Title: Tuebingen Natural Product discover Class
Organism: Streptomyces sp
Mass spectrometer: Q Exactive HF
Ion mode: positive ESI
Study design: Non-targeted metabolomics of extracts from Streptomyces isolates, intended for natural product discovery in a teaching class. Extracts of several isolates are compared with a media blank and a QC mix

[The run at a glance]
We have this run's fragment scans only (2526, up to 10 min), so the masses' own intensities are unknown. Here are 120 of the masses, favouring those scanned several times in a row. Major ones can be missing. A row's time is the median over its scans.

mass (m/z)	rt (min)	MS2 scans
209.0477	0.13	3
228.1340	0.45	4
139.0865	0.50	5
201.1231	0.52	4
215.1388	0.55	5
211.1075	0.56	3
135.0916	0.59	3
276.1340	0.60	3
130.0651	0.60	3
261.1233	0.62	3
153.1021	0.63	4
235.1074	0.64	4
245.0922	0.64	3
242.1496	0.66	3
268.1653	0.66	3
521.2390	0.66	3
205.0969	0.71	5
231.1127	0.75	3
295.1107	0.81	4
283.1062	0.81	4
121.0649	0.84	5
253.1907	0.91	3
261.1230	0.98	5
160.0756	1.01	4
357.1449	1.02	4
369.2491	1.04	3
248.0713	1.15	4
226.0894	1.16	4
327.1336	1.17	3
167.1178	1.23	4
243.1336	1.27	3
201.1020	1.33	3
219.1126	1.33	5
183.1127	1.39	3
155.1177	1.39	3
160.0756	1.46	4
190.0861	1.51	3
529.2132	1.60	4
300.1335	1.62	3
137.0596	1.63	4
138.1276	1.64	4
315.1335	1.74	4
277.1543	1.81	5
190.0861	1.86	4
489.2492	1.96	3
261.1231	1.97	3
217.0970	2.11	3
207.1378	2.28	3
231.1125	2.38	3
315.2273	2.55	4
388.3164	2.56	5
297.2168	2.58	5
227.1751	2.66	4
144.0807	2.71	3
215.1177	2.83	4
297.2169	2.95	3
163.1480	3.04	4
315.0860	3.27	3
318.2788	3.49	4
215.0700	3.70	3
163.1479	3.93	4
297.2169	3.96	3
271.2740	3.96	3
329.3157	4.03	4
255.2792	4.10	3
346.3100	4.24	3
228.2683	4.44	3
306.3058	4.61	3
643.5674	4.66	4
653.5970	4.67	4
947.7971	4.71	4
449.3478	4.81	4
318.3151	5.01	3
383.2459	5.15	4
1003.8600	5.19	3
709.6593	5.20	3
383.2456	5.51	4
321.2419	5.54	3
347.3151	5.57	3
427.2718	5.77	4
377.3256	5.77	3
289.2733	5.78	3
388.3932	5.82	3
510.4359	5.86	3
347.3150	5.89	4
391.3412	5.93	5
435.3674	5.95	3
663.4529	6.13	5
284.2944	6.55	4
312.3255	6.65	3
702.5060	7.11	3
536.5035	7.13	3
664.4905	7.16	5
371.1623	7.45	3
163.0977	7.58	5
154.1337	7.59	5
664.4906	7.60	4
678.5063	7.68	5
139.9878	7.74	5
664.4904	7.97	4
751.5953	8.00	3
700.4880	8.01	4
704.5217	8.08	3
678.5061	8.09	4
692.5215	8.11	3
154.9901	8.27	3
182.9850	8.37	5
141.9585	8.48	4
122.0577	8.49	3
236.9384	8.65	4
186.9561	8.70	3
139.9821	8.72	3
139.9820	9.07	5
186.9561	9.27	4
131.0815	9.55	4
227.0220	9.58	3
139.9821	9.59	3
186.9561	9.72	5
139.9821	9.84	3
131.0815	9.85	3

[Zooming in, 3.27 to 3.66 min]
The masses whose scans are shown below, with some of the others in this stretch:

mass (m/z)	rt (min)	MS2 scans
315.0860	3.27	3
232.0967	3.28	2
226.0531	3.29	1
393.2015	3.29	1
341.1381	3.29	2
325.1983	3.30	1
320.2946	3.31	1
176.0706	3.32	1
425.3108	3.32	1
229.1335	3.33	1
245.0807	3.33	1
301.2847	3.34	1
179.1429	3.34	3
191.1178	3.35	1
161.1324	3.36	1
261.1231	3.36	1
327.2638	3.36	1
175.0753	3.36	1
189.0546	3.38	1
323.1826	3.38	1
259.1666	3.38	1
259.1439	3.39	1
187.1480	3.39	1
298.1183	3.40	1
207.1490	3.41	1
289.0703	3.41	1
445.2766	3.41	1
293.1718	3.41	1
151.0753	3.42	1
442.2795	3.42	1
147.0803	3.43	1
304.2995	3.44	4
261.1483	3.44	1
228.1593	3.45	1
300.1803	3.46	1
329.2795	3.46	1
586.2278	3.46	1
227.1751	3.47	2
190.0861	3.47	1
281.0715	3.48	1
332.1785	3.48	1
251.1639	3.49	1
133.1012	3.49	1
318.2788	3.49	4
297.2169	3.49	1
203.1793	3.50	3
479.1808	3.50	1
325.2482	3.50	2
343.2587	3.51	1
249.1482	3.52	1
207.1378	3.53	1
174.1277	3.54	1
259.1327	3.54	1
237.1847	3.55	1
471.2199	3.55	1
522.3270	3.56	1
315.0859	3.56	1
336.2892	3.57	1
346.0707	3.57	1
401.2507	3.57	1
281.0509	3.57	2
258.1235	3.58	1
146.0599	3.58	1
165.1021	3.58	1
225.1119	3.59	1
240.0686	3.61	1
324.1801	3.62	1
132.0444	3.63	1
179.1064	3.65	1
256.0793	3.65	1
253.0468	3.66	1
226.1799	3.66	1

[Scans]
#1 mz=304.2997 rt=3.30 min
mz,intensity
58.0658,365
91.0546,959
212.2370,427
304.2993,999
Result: Benzododecinium, CCCCCCCCCCCC[N+](C)(C)Cc1ccccc1 or a close isomer (C21H38N, [M]+). (p = 0.97) Class: Benzene and substituted derivatives.

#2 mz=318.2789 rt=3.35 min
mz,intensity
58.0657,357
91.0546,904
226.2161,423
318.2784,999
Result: Likely formula C21H36NO ([M]+, ion C21H36NO+). (p = 0.94). Class: Benzene and substituted derivatives.
Candidates for C21H36NO [M]+, with the chance of each:
  CC(=O)CCCCCCCCCC[N+](C)(C)Cc1ccccc1 (in silico): 23%
  something else: 77%

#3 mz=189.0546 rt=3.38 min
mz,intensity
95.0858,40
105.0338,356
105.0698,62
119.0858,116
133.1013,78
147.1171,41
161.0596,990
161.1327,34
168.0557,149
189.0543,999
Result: Composition C11H9O3+; not identified further. (p = 0.99).
Candidates for C11H8O3 [M+H]+, with the chance of each:
  Phthiocol, CC1=C(O)c2ccccc2C(=O)C1=O: 22%
  2-Methoxy-1,4-naphthoquinone, COC1=CC(=O)c2ccccc2C1=O: 9%
  something else: 69%

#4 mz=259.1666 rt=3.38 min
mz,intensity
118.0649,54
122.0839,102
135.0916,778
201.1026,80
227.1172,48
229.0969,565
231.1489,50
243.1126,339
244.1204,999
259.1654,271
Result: Composition C15H24NaO2+; not identified further. Another ion of the same compound would help confirm this.

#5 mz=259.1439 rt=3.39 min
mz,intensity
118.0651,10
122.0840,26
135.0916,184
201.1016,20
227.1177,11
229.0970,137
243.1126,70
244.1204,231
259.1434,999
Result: Likely formula C15H18N2O2 ([M+H]+, ion C15H19N2O2+). (p = 0.97)

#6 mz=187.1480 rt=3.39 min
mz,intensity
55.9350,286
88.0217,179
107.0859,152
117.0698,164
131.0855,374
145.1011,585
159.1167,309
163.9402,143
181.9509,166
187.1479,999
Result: Composition C14H19+; not identified further. (p = 0.99)

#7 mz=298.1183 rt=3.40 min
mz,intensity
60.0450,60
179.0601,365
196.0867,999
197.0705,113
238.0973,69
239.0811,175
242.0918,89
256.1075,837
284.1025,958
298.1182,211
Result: Likely formula C16H15N3O3 ([M+H]+, ion C16H16N3O3+). (p = 1.00).
Candidates for C16H15N3O3 [M+H]+, with the chance of each:
  COC(=O)c1cc2c([nH]c3ccccc32)c(CNC(C)=O)n1 (in silico): 16%
  COC(=O)c1cc2c([nH]c3ccc(NC(C)=O)cc32)c(C)n1: 10%
  COC(=O)c1cc(C#CCNC(C)=O)c2cccc(N)c2n1: 4%
  something else: 70%

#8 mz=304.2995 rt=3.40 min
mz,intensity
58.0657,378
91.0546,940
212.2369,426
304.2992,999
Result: Assigned product ions: 212.2369 C14H30N+, 91.0546 C7H7+. Benzododecinium, CCCCCCCCCCCC[N+](C)(C)Cc1ccccc1 or a close isomer (C21H38N, [M]+). (p = 0.97) Class: Benzene and substituted derivatives.

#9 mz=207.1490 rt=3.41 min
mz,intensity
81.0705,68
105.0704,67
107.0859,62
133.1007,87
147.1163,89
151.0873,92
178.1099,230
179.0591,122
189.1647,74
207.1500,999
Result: Losses from the precursor: C4H8 to 151.0873. Ion formula probably C12H19N2O+. (p = 0.57)

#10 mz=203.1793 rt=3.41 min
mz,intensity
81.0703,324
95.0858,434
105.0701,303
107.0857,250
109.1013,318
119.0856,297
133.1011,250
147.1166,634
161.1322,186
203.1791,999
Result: Composition C15H23+; not identified further. (p = 1.00)

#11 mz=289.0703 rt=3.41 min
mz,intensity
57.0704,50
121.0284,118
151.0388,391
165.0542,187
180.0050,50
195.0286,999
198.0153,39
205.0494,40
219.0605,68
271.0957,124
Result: Fragments: 195.0286 C9H7O5+, 165.0542 C9H9O3+, 151.0388 C8H7O3+, 121.0284 C7H5O2+. Likely formula C15H12O6 ([M+H]+, ion C15H13O6+). (p = 0.99).
Candidates for C15H12O6 [M+H]+, with the chance of each:
  5-hydroxy-2-(2-hydroxybenzoyl)-3-methoxybenzoic acid, COc1cc(O)cc(C(=O)O)c1C(=O)c1ccccc1O: 16%
  4-hydroxy-2-(2-hydroxybenzoyl)-3-methoxybenzoic acid, COc1c(O)ccc(C(=O)O)c1C(=O)c1ccccc1O: 12%
  something else: 72%

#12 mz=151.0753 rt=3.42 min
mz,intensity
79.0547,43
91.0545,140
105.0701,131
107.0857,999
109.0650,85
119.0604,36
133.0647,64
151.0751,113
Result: Assigned product ions: 107.0857 C8H11+, 105.0701 C8H9+, 91.0545 C7H7+. Composition C9H11O2+; not identified further. (p = 1.00) Class: Benzene and substituted derivatives.

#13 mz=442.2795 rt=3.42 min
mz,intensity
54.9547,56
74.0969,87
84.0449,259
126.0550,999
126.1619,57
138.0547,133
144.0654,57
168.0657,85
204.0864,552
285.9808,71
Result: Peaks explained: 204.0864 C8H14NO5+, 138.0547 C7H8NO2+, 126.0550 C6H8NO2+, 84.0449 C4H6NO+. Likely formula C23H39NO7 ([M+H]+, ion C23H40NO7+). (p = 0.77).
Candidates for C23H39NO7 [M+H]+, with the chance of each:
  Trichoacorside A, CC(=O)NC1C(OCC2=CCC3(CC2)C(C)CC(O)C3C(C)C)OC(CO)C(O)C1O: 7%
  Brasilane D, CC(=O)NC1C(OCC(CO)=C2CC(C)(C)CC3C(C)CCC23)OC(CO)C(O)C1O: 3%
  something else: 90%

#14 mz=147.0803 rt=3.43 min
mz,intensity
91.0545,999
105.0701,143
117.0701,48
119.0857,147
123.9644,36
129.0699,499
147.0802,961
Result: Composition C10H11O+; not identified further. (p = 1.00) Class: Benzene and substituted derivatives.

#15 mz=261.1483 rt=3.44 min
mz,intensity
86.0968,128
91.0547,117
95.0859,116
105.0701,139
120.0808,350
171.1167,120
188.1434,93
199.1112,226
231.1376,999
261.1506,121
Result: Losses from the precursor: CH2O to 231.1376. Small ions: 171.1167 C13H15+, 105.0701 C8H9+, 95.0859 C7H11+, 91.0547 C7H7+, 86.0968 C5H12N+. No confident formula. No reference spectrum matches.

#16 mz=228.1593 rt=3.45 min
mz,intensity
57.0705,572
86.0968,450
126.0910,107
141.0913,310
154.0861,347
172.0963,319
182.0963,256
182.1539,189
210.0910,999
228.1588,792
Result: Losses from the precursor: CH2O2 to 182.1539, C4H8 to 172.0963. Composition C12H22NO3+; not identified further. (p = 0.95)

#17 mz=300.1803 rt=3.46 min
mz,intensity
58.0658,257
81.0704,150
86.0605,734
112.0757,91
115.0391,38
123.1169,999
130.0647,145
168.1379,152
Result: Fragment formulas: 123.1169 C9H15+, 86.0605 C4H8NO+, 58.0658 C3H8N+. Composition C15H26NO5+; not identified further. (p = 1.00)

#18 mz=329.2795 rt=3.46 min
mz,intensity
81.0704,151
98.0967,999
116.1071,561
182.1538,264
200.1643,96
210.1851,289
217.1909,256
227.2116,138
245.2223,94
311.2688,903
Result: Fragment formulas: 311.2688 C18H35N2O2+, 210.1851 C13H24NO+, 116.1071 C6H14NO+, 98.0967 C6H12N+. Likely formula C18H36N2O3 ([M+H]+, ion C18H37N2O3+). (p = 0.74)

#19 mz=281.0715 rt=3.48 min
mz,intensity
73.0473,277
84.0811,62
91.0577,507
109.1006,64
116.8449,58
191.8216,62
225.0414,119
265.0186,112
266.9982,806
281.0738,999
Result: Reads as siloxane background ion. (p = 0.95)

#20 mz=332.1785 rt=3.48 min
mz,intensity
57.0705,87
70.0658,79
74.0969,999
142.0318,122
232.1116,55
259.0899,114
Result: Candidate ion formulas, none certain: C18H26N3OS+ 0.80. Top candidate: [M+H]+ of C18H25N3OS. Assuming C18H26N3OS+: fragments: 142.0318 C6H8NOS+, 74.0969 C4H12N+. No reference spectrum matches.

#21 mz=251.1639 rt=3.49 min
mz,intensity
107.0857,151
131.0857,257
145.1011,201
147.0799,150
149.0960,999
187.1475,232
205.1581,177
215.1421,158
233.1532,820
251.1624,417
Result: Losses from the precursor: H2O to 233.1532, 2 H2O to 215.1421, CH2O2 to 205.1581, CH2O2 + H2O to 187.1475. Likely formula C15H22O3 ([M+H]+, ion C15H23O3+). (p = 0.84)

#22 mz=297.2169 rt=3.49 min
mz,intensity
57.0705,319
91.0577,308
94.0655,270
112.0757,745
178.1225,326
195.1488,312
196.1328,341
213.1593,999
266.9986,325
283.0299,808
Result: Ion formula probably C16H29N2O3+. (p = 0.69)

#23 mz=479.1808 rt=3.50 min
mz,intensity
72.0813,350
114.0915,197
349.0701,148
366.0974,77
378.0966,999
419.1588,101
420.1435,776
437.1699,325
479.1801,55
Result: Losses from the precursor: C2H2O to 437.1699. Small ions: 114.0915 C6H12NO+. No confident formula. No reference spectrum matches.

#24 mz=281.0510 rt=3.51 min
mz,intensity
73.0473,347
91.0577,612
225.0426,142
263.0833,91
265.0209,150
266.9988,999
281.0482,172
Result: Reads as siloxane background ion. (p = 0.95)

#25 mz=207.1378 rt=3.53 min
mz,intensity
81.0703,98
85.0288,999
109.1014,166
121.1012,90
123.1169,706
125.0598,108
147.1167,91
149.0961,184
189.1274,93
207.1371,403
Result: Composition C13H19O2+; not identified further. (p = 0.99)

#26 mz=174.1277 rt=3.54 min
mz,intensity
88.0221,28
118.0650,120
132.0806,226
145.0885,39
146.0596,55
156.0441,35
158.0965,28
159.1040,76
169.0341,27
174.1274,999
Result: Losses from the precursor: C3H6 to 132.0806, C4H8 to 118.0650. Assigned ions: 158.0965 C11H12N+, 132.0806 C9H10N+, 118.0650 C8H8N+. [M+H]+ of C12H15N, probably 2,2,4-Trimethyl-1,2-dihydroquinoline, CC1=CC(C)(C)Nc2ccccc21. (p = 0.73).
Candidates for C12H15N [M+H]+, with the chance of each:
  2,2,4-Trimethyl-1,2-dihydroquinoline, CC1=CC(C)(C)Nc2ccccc21: 73%
  something else: 27%

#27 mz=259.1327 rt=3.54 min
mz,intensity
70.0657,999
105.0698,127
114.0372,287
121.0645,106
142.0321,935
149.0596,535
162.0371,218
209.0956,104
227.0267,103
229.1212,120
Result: Small ions: 121.0645 C8H9O+, 105.0698 C8H9+. No confident formula. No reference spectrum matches.

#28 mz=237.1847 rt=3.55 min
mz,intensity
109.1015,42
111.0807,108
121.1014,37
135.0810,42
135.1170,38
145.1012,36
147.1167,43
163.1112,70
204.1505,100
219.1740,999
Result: Assigned product ions: 219.1740 C15H23O+, 163.1112 C11H15O+, 111.0807 C7H11O+. Likely formula C15H24O2 ([M+H]+, ion C15H25O2+). (p = 0.98). Class: Prenol lipids.
Candidates for C15H24O2 [M+H]+, with the chance of each:
  CC1=CC2C(CC1=O)C(C)CC(O)C2C(C)C: 24%
  Carissone, CC1=C2CC(C(C)(C)O)CCC2(C)CCC1=O: 21%
  11-hydroxyeremophil-1(10)-en-2-one, CC1CC(=O)C=C2CCC(C(C)(C)O)CC21C: 4%
  CC1CC(=O)C2=C1CC(C(C)(C)O)CCC2C: 3%
  something else: 48%

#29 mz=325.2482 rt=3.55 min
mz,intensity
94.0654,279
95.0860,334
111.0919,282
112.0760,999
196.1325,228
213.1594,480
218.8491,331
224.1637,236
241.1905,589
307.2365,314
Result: Composition C18H33N2O3+; not identified further. (p = 1.00)

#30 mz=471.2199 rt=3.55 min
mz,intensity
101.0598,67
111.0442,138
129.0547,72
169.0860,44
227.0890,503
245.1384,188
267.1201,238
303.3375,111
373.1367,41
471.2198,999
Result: Fragments: 267.1201 C12H20NaO5+, 227.0890 C9H16NaO5+. Likely formula C21H36O10 ([M+Na]+, ion C21H36NaO10+). (p = 0.96)

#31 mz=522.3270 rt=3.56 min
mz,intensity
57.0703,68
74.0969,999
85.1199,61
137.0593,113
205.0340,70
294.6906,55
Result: Small ions: 74.0969 C4H12N+, 57.0703 C4H9+. No confident formula. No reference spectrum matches.

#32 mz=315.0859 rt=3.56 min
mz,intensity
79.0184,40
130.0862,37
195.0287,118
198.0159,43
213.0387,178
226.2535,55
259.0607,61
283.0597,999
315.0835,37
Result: Losses from the precursor: CH4O to 283.0597. Assigned product ions: 283.0597 C16H11O5+, 259.0607 C14H11O5+, 213.0387 C9H9O6+, 195.0287 C9H7O5+. Likely formula C17H14O6 ([M+H]+, ion C17H15O6+). (p = 0.71)

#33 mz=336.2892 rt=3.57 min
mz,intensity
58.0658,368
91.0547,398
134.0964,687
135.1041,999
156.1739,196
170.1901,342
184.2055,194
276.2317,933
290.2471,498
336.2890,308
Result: Peaks explained: 276.2317 C18H30NO+, 134.0964 C9H12N+. Composition C21H38NO2+; not identified further. (p = 1.00)

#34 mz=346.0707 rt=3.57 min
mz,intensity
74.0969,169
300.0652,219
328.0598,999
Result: Ion formula probably C20H12NO5+. (p = 0.51).
Candidates for C20H11NO5 [M+H]+, with the chance of each:
  9-oxo-1-(pyridine-2-carbonyl)xanthene-2-carboxylic acid, O=C(O)c1ccc2oc3ccccc3c(=O)c2c1C(=O)c1ccccn1: 14%
  something else: 86%

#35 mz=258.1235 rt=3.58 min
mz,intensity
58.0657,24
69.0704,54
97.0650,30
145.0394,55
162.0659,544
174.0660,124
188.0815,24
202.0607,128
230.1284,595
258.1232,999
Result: Likely formula C14H15N3O2 ([M+H]+, ion C14H16N3O2+). (p = 0.73) Class: Diazanaphthalenes.

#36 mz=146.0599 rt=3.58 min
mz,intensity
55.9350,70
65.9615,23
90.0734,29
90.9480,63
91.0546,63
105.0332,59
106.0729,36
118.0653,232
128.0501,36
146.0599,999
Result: Assigned product ions: 118.0653 C8H8N+, 91.0546 C7H7+. Composition C9H8NO+; not identified further. (p = 1.00)

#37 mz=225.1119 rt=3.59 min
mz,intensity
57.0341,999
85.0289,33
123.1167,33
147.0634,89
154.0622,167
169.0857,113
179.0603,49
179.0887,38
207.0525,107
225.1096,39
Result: Assigned ions: 169.0857 C9H13O3+, 57.0341 C3H5O+. Likely formula C12H16O4 ([M+H]+, ion C12H17O4+). (p = 0.91).
Candidates for C12H16O4 [M+H]+, with the chance of each:
  2,4,5-Trimethoxypropiophenone, CCC(=O)c1cc(OC)c(OC)cc1OC: 41%
  1-(3,4,5-trimethoxyphenyl)propan-1-one, CCC(=O)c1cc(OC)c(OC)c(OC)c1: 11%
  something else: 48%

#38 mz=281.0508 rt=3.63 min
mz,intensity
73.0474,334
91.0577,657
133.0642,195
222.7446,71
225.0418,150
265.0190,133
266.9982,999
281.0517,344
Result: Reads as siloxane background ion. (p = 0.95)

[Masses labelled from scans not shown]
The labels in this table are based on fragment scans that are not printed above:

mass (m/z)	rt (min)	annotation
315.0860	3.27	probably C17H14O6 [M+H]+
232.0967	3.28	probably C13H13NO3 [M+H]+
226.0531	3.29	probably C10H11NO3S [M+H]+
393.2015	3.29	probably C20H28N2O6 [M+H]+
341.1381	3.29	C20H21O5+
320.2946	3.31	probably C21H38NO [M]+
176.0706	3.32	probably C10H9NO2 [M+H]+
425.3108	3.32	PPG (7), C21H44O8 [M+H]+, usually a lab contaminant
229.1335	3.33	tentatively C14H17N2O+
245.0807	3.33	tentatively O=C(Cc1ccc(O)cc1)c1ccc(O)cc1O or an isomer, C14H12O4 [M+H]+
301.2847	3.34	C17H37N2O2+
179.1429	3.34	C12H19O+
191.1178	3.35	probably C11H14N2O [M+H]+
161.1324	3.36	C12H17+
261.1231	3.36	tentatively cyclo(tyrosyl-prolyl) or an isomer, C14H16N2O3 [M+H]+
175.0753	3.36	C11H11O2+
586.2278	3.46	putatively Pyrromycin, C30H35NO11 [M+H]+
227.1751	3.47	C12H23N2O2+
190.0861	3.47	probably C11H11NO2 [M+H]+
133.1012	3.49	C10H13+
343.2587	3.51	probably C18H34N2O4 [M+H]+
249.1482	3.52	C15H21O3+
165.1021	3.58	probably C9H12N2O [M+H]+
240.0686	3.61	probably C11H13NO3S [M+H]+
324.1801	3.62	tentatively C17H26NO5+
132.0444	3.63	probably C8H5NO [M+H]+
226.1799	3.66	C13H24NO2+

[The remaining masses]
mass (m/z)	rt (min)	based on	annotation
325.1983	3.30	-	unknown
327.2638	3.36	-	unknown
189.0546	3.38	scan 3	C11H9O3+
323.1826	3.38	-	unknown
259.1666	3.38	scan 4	probably C15H24NaO2+
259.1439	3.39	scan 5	probably C15H18N2O2 [M+H]+
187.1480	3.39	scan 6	C14H19+
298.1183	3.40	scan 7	probably C16H15N3O3 [M+H]+
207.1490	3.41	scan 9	tentatively C12H19N2O+
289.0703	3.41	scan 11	probably C15H12O6 [M+H]+
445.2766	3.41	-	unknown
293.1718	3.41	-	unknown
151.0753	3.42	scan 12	C9H11O2+
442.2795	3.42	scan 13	probably C23H39NO7 [M+H]+
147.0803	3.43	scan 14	C10H11O+
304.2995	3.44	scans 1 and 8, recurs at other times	Benzododecinium or an isomer, C21H38N [M]+, usually a lab contaminant (perhaps background, or a peak's tail)
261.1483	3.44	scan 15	unknown
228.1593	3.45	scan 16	C12H22NO3+
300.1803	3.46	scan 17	C15H26NO5+
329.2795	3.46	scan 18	probably C18H36N2O3 [M+H]+
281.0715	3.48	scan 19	probably a siloxane background ion
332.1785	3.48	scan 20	unknown
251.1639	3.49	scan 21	probably C15H22O3 [M+H]+
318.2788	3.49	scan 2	probably C21H36NO [M]+
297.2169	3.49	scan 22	tentatively C16H29N2O3+
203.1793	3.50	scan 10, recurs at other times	C15H23+ (perhaps background, or a peak's tail)
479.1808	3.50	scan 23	unknown
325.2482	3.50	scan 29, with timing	probably [M+H-H2O]+ of the molecule that gives 343.2587 (C18H34N2O4)
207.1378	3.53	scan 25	C13H19O2+
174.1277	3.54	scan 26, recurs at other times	likely 2,2,4-Trimethyl-1,2-dihydroquinoline, C12H15N [M+H]+, usually a lab contaminant (perhaps background, or a peak's tail)
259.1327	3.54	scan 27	unknown
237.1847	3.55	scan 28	probably C15H24O2 [M+H]+
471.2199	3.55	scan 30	probably C21H36O10 [M+Na]+
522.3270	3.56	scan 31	unknown
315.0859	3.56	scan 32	probably C17H14O6 [M+H]+
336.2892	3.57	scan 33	C21H38NO2+
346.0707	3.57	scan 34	tentatively C20H12NO5+
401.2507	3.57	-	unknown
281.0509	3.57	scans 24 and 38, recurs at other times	probably a siloxane background ion (perhaps background, or a peak's tail)
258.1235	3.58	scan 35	probably C14H15N3O2 [M+H]+
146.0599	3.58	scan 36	C9H8NO+
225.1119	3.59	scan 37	probably C12H16O4 [M+H]+
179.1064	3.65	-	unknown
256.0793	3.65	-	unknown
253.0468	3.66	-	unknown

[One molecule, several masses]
- At 3.51 min, 2 masses probably come from one molecule, C18H34N2O4: 343.2587 [M+H]+ and 325.2482 [M+H-H2O]+.